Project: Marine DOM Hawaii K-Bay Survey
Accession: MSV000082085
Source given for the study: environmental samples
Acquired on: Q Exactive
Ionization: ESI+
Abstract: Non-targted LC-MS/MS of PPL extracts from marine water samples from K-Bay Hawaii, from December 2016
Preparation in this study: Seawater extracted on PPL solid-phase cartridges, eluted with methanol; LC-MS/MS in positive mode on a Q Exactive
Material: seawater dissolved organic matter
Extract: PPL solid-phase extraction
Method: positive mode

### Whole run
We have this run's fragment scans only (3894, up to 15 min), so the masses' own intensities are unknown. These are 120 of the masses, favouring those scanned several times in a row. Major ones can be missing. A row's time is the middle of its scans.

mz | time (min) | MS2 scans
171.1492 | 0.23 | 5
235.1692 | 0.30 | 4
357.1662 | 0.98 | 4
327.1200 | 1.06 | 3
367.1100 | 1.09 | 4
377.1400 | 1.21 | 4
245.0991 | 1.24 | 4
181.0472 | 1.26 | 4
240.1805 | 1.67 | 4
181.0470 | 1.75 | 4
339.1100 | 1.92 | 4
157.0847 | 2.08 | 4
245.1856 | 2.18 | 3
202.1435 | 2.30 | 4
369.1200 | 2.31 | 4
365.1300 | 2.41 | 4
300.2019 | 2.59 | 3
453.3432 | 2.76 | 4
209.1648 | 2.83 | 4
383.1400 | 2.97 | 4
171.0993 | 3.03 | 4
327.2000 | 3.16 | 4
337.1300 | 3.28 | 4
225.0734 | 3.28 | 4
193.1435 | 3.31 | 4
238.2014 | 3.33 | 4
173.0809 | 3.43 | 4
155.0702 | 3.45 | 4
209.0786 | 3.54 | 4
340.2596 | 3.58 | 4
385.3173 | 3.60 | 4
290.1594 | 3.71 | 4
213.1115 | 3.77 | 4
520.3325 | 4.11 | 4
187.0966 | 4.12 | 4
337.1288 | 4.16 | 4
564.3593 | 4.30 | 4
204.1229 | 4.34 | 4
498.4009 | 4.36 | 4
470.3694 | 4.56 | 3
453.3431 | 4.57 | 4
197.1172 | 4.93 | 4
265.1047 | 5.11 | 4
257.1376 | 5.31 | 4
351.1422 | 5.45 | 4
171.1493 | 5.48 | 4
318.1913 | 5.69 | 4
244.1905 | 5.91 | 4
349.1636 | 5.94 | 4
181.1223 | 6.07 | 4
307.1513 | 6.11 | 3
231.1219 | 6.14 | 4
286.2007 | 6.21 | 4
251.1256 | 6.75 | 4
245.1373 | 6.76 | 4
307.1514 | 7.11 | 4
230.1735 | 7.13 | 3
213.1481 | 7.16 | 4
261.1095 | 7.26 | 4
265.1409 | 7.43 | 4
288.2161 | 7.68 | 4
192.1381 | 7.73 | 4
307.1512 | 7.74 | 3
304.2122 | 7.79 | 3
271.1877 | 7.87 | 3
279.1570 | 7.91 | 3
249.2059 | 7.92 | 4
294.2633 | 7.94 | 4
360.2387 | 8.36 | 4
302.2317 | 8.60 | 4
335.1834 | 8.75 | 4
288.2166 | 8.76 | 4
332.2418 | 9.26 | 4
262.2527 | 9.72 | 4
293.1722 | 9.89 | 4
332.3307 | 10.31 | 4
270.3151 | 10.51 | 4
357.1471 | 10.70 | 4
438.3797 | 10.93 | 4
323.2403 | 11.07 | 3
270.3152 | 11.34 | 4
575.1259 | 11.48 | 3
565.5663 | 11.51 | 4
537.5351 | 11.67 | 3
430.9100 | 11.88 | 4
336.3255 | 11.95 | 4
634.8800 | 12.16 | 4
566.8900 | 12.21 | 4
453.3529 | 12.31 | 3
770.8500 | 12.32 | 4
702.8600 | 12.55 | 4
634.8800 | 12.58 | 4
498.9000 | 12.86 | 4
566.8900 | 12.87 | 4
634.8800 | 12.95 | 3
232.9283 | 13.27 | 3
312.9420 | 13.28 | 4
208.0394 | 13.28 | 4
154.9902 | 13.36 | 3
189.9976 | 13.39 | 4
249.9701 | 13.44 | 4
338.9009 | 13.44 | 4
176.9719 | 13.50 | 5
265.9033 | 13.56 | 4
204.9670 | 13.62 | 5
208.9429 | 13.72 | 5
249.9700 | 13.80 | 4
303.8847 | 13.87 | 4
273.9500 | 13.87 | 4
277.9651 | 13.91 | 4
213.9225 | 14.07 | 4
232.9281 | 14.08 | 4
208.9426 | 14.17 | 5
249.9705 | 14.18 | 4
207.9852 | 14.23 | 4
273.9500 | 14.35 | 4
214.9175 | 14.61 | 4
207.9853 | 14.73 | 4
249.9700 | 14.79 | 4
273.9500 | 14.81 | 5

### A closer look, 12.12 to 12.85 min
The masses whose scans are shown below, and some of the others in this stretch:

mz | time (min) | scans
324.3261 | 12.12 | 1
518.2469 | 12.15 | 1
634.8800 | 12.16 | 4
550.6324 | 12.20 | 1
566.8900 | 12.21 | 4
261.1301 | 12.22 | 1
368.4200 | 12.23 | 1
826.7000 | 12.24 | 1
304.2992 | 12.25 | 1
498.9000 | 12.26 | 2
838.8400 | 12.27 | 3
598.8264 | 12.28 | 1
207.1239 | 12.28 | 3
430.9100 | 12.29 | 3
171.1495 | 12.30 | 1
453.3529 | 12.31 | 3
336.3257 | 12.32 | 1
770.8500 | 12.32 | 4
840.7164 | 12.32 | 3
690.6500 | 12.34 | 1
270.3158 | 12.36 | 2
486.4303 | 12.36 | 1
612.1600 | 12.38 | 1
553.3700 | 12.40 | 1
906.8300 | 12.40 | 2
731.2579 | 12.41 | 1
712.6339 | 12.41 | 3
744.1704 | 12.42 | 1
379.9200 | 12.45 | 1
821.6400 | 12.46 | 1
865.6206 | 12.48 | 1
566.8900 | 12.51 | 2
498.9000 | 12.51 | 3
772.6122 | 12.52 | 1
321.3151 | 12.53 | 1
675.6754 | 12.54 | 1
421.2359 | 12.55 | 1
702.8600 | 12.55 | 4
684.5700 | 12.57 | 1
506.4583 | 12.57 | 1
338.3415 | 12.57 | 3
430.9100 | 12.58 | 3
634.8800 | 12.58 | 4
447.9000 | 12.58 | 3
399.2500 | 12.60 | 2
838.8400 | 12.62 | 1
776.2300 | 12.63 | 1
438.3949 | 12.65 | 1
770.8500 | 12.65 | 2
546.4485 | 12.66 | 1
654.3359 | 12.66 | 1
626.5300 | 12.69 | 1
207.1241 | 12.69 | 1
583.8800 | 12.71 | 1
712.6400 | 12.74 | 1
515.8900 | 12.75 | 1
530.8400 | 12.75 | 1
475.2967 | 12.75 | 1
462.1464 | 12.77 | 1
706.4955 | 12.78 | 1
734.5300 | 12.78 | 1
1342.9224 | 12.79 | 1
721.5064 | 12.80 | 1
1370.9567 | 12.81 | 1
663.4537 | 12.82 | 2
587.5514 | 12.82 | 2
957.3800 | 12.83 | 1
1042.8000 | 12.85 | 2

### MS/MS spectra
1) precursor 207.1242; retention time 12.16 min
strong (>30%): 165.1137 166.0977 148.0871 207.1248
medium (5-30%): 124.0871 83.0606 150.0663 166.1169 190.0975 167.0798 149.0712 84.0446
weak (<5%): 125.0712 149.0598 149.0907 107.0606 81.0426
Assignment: Composition C10H15N4O+; not identified further.

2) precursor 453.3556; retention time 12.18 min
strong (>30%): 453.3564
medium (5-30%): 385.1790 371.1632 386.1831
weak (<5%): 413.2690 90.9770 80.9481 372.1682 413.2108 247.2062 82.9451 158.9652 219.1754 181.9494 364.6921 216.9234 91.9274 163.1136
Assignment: No confident formula. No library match.

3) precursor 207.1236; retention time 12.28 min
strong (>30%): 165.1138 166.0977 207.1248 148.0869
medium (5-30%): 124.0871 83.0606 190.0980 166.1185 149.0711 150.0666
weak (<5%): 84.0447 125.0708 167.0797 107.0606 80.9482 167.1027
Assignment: Composition C10H15N4O+; not identified further.

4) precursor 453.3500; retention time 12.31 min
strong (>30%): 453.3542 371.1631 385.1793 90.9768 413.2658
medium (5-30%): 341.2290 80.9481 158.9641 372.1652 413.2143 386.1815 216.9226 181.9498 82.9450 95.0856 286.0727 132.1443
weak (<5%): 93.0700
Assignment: Fragments with one fitting formula: 95.0856 C7H11+, 93.0700 C7H9+. No confident formula. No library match.

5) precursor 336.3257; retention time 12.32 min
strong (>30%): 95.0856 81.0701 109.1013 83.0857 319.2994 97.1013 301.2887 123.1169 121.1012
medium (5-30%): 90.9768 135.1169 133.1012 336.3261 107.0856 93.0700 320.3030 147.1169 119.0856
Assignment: C22H42NO+; most likely C22H41NO as [M+H]+. No structure assigned.

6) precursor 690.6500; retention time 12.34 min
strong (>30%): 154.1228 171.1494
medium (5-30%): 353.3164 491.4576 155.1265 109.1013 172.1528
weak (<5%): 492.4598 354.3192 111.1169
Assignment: Fragments with one fitting formula: 109.1013 C8H13+. Tentative formulas, best first: C43H84N3O3+, score 0.59. Top candidate: [M+H]+ of C43H83N3O3. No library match.

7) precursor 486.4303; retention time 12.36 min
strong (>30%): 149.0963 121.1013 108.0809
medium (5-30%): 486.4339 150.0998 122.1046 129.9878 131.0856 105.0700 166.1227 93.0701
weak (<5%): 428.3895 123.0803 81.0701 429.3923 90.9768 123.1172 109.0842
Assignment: Tentative formulas, best first: C32H56NO2+, score 0.71. Top candidate: [M+H]+ of C32H55NO2. Under C32H56NO2+: peaks explained: 149.0963 C10H13O+, 121.1013 C9H13+, 108.0809 C7H10N+. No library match.

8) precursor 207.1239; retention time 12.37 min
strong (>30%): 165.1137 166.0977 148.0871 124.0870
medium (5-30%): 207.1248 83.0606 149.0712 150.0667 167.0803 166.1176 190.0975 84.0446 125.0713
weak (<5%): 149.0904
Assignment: Composition C10H15N4O+; not identified further.

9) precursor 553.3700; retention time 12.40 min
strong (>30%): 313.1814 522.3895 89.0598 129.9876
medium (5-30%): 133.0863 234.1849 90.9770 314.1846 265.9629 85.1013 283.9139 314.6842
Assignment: Fragments with one fitting formula: 133.0863 C6H13O3+, 89.0598 C4H9O2+, 85.1013 C6H13+. Often a marker: 133.0863 (polyethylene glycol unit), 89.0598 (polyethylene glycol unit); isomers are possible. No confident formula. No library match.

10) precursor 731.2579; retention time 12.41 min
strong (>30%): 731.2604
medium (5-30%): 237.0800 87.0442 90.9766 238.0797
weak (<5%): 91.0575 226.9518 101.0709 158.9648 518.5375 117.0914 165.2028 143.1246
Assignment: Fragments with one fitting formula: 117.0914 C6H13O2+, 101.0709 C4H9N2O+, 87.0442 C4H7O2+. No confident formula. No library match.

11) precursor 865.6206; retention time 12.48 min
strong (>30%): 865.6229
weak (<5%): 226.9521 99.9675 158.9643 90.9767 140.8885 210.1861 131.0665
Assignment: Composition C44H90NaO14+; not identified further. This ion alone may not settle the call.

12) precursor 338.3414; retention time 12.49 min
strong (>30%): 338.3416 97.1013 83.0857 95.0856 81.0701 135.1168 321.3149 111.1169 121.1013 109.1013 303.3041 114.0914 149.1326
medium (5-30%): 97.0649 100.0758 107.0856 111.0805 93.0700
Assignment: Composition C22H44NO+; not identified further. Likely class: Fatty Acyls.

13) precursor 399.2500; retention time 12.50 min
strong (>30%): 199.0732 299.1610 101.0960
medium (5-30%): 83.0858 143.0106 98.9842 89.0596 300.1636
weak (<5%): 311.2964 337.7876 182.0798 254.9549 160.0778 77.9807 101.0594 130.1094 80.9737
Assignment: Formula C18H39O7P, ion [M+H]+. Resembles Tri(butoxyethyl)phosphate (CCCCOCCOP(=O)(OCCOCCCC)OCCOCCCC) but not peak for peak; possibly an isomer.

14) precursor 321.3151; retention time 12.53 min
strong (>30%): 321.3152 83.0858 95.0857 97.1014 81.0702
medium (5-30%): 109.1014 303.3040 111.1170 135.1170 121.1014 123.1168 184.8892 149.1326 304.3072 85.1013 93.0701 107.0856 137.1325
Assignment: Composition C22H41O+; not identified further. Likely class: Fatty Acyls.

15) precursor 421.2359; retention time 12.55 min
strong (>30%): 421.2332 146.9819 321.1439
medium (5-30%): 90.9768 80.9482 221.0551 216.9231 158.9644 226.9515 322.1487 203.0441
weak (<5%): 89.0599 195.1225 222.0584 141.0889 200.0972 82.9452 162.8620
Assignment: Fragments: 321.1439 C12H27NaO6P+, 221.0551 C6H15NaO5P+, 146.9819 C2H5NaO4P+. Tentatively Tri(butoxyethyl)phosphate, CCCCOCCOP(=O)(OCCOCCCC)OCCOCCCC (C18H39O7P, [M+Na]+).
Candidates for C18H39O7P [M+Na]+, with the chance of each: Tri(butoxyethyl)phosphate, CCCCOCCOP(=O)(OCCOCCCC)OCCOCCCC: 0.67 | none of these: 0.33

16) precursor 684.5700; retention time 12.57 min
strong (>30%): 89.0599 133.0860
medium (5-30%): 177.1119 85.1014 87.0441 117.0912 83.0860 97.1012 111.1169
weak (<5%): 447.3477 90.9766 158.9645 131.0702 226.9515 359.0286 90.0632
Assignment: Fragments with one fitting formula: 97.1012 C7H13+, 89.0599 C4H9O2+, 87.0441 C4H7O2+, 85.1014 C6H13+, 83.0860 C6H11+. Often a marker: 89.0599 (polyethylene glycol unit); isomers are possible. No confident formula. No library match.

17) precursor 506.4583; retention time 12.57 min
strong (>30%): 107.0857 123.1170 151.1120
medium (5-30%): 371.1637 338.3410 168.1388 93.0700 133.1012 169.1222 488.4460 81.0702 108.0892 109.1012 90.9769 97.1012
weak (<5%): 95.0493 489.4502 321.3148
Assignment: Assigned product ions: 151.1120 C10H15O+, 123.1170 C9H15+, 107.0857 C8H11+. Composition C32H60NO3+; not identified further.

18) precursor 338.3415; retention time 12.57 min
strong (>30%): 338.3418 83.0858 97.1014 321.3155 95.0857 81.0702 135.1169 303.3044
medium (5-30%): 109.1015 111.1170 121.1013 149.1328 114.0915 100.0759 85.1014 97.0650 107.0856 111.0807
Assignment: Composition C22H44NO+; not identified further. Likely class: Fatty Acyls.

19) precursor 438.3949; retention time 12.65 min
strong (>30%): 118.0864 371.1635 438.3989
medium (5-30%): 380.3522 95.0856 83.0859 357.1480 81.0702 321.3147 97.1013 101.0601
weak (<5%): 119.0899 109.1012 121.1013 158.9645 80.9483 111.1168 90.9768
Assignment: C27H52NO3+; most likely C27H51NO3 as [M+H]+. No structure assigned. Likely class: Carboxylic acids and derivatives.

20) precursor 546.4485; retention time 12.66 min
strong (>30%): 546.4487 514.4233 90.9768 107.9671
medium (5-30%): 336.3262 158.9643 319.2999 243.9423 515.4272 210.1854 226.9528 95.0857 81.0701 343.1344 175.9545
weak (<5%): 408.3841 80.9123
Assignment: Precursor loses CH4O to 514.4233. Fragments with one fitting formula: 95.0857 C7H11+, 81.0701 C6H9+. No confident formula. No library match.

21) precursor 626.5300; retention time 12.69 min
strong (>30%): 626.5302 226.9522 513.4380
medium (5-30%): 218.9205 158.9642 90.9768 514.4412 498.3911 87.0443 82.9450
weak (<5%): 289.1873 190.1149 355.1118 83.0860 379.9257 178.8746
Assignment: Fragments with one fitting formula: 87.0443 C4H7O2+, 83.0860 C6H11+. No confident formula. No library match.

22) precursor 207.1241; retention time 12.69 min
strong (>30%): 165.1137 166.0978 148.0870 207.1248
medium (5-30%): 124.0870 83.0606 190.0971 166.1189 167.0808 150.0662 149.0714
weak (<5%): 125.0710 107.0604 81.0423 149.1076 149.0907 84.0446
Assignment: Peaks explained: 166.0978 C8H12N3O+, 165.1137 C8H13N4+, 148.0870 C8H10N3+. Composition C10H15N4O+; not identified further.

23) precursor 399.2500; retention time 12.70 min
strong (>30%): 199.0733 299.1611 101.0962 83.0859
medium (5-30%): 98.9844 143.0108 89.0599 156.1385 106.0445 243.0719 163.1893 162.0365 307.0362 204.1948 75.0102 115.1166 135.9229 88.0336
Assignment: C18H39O7P, seen as [M+H]+; assigned to Tri(butoxyethyl)phosphate, CCCCOCCOP(=O)(OCCOCCCC)OCCOCCCC.
Candidates for C18H39O7P [M+H]+, with the chance of each: Tri(butoxyethyl)phosphate, CCCCOCCOP(=O)(OCCOCCCC)OCCOCCCC: 0.92 | none of these: 0.08

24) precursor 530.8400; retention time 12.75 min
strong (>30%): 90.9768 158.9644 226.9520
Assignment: Likely salt cluster ion: C5H9O12Cl2Na7K+.

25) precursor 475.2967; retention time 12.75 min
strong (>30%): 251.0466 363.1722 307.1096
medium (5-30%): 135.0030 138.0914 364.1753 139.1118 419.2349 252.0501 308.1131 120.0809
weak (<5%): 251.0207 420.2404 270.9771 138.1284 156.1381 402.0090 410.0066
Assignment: Precursor loses C4H8 to 419.2349. Assigned ions: 363.1722 C20H28O4P+, 307.1096 C16H20O4P+, 251.0466 C12H12O4P+. C28H44O4P+; most likely C28H43O4P as [M+H]+. No structure assigned. Likely class: Organic phosphoric acids and derivatives.

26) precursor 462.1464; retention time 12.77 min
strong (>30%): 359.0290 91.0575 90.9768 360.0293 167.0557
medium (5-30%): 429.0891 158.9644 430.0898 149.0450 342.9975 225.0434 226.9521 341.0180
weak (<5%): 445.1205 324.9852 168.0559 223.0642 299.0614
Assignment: Likely siloxane background ion.

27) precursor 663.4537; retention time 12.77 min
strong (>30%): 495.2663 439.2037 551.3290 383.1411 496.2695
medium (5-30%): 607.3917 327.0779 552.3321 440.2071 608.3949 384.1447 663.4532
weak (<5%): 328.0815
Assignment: [M+H]+ of Tris(2,4-di-tert-butylphenyl)phosphate (C42H63O4P); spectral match. CC(C)(C)c1ccc(OP(=O)(Oc2ccc(C(C)(C)C)cc2C(C)(C)C)Oc2ccc(C(C)(C)C)cc2C(C)(C)C)c(C(C)(C)C)c1

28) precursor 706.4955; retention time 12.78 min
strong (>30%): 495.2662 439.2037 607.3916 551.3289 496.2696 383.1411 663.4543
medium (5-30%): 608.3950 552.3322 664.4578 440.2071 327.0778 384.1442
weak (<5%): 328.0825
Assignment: Tentative formulas, best first: C37H74NO7P2+, score 0.15. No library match.

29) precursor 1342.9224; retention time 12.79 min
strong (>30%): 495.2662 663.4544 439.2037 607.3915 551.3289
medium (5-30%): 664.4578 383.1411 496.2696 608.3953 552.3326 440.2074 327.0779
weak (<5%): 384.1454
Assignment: Comes out with scan 27, and the two masses fit one molecule, C42H63O4P, as [M+H]+ there and [2M+NH4]+ here. That would make the ion C84H130NO8P2+.

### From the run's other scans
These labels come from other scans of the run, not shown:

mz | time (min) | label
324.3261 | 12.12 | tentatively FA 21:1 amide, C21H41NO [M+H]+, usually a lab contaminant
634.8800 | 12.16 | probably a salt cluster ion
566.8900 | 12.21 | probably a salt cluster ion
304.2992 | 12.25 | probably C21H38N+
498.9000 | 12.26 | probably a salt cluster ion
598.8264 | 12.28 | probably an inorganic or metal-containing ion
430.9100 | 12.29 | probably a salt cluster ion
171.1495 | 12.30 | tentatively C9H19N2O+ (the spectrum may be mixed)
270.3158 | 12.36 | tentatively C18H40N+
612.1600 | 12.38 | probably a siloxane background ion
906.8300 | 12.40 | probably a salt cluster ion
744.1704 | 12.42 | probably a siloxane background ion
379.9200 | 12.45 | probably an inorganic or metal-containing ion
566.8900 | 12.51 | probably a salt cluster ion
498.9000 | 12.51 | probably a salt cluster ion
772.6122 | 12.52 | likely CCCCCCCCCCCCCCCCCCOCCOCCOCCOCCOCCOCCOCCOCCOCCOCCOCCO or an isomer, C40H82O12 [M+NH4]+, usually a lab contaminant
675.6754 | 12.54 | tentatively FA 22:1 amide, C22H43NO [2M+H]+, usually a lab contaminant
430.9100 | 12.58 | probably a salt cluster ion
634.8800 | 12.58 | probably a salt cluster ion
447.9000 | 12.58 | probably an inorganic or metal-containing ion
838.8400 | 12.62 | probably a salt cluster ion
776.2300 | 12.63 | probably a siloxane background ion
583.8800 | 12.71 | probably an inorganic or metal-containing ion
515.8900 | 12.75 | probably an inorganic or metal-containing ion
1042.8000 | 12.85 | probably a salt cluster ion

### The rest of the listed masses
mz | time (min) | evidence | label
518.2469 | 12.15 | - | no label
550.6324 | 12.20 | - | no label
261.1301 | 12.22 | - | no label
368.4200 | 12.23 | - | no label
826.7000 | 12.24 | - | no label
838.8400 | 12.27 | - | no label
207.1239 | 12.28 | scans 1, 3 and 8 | C10H15N4O+
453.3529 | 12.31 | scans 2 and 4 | no label
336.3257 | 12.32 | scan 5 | probably C22H41NO [M+H]+
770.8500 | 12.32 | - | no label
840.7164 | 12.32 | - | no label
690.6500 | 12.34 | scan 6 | no label
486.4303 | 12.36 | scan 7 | no label
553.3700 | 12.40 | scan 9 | no label
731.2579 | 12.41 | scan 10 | no label
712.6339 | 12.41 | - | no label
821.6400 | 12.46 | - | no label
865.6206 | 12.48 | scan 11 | probably C44H90NaO14+
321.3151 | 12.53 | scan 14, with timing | probably [M+H-NH3]+ of the molecule that gives 675.6754 (tentatively FA 22:1 amide), usually a lab contaminant
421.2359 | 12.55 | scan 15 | tentatively Tri(butoxyethyl)phosphate, C18H39O7P [M+Na]+, usually a lab contaminant
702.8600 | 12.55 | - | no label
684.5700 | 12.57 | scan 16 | no label
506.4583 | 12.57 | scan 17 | C32H60NO3+
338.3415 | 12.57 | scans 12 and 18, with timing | probably [M+H]+ of the molecule that gives 675.6754 (tentatively FA 22:1 amide), usually a lab contaminant
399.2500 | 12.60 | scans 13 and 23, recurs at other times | Tri(butoxyethyl)phosphate, C18H39O7P [M+H]+, usually a lab contaminant (perhaps background, or a peak's tail)
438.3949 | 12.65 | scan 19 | probably C27H51NO3 [M+H]+
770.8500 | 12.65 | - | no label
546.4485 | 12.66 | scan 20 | no label
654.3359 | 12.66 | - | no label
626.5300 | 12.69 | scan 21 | no label
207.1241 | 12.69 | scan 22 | C10H15N4O+
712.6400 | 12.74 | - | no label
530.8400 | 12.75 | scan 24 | probably a salt cluster ion
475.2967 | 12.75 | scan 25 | probably C28H43O4P [M+H]+
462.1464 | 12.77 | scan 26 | probably a siloxane background ion
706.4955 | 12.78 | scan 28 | no label
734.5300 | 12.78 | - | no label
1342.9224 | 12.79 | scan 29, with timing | probably [2M+NH4]+ of the molecule that gives 663.4537 (putatively Tris(2,4-di-tert-butylphenyl)phosphate), usually a lab contaminant
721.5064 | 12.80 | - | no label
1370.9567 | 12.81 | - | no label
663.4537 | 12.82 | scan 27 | putatively Tris(2,4-di-tert-butylphenyl)phosphate, C42H63O4P [M+H]+, usually a lab contaminant
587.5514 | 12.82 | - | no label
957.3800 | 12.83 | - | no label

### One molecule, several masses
- At 12.54 min, 3 masses probably come from one molecule, tentatively FA 22:1 amide (C22H43NO), usually a lab contaminant: 675.6754 [2M+H]+, 338.3415 [M+H]+ and 321.3151 [M+H-NH3]+.
- At 12.82 min, 2 masses probably come from one molecule, putatively Tris(2,4-di-tert-butylphenyl)phosphate (C42H63O4P), usually a lab contaminant: 663.4537 [M+H]+ and 1342.9224 [2M+NH4]+.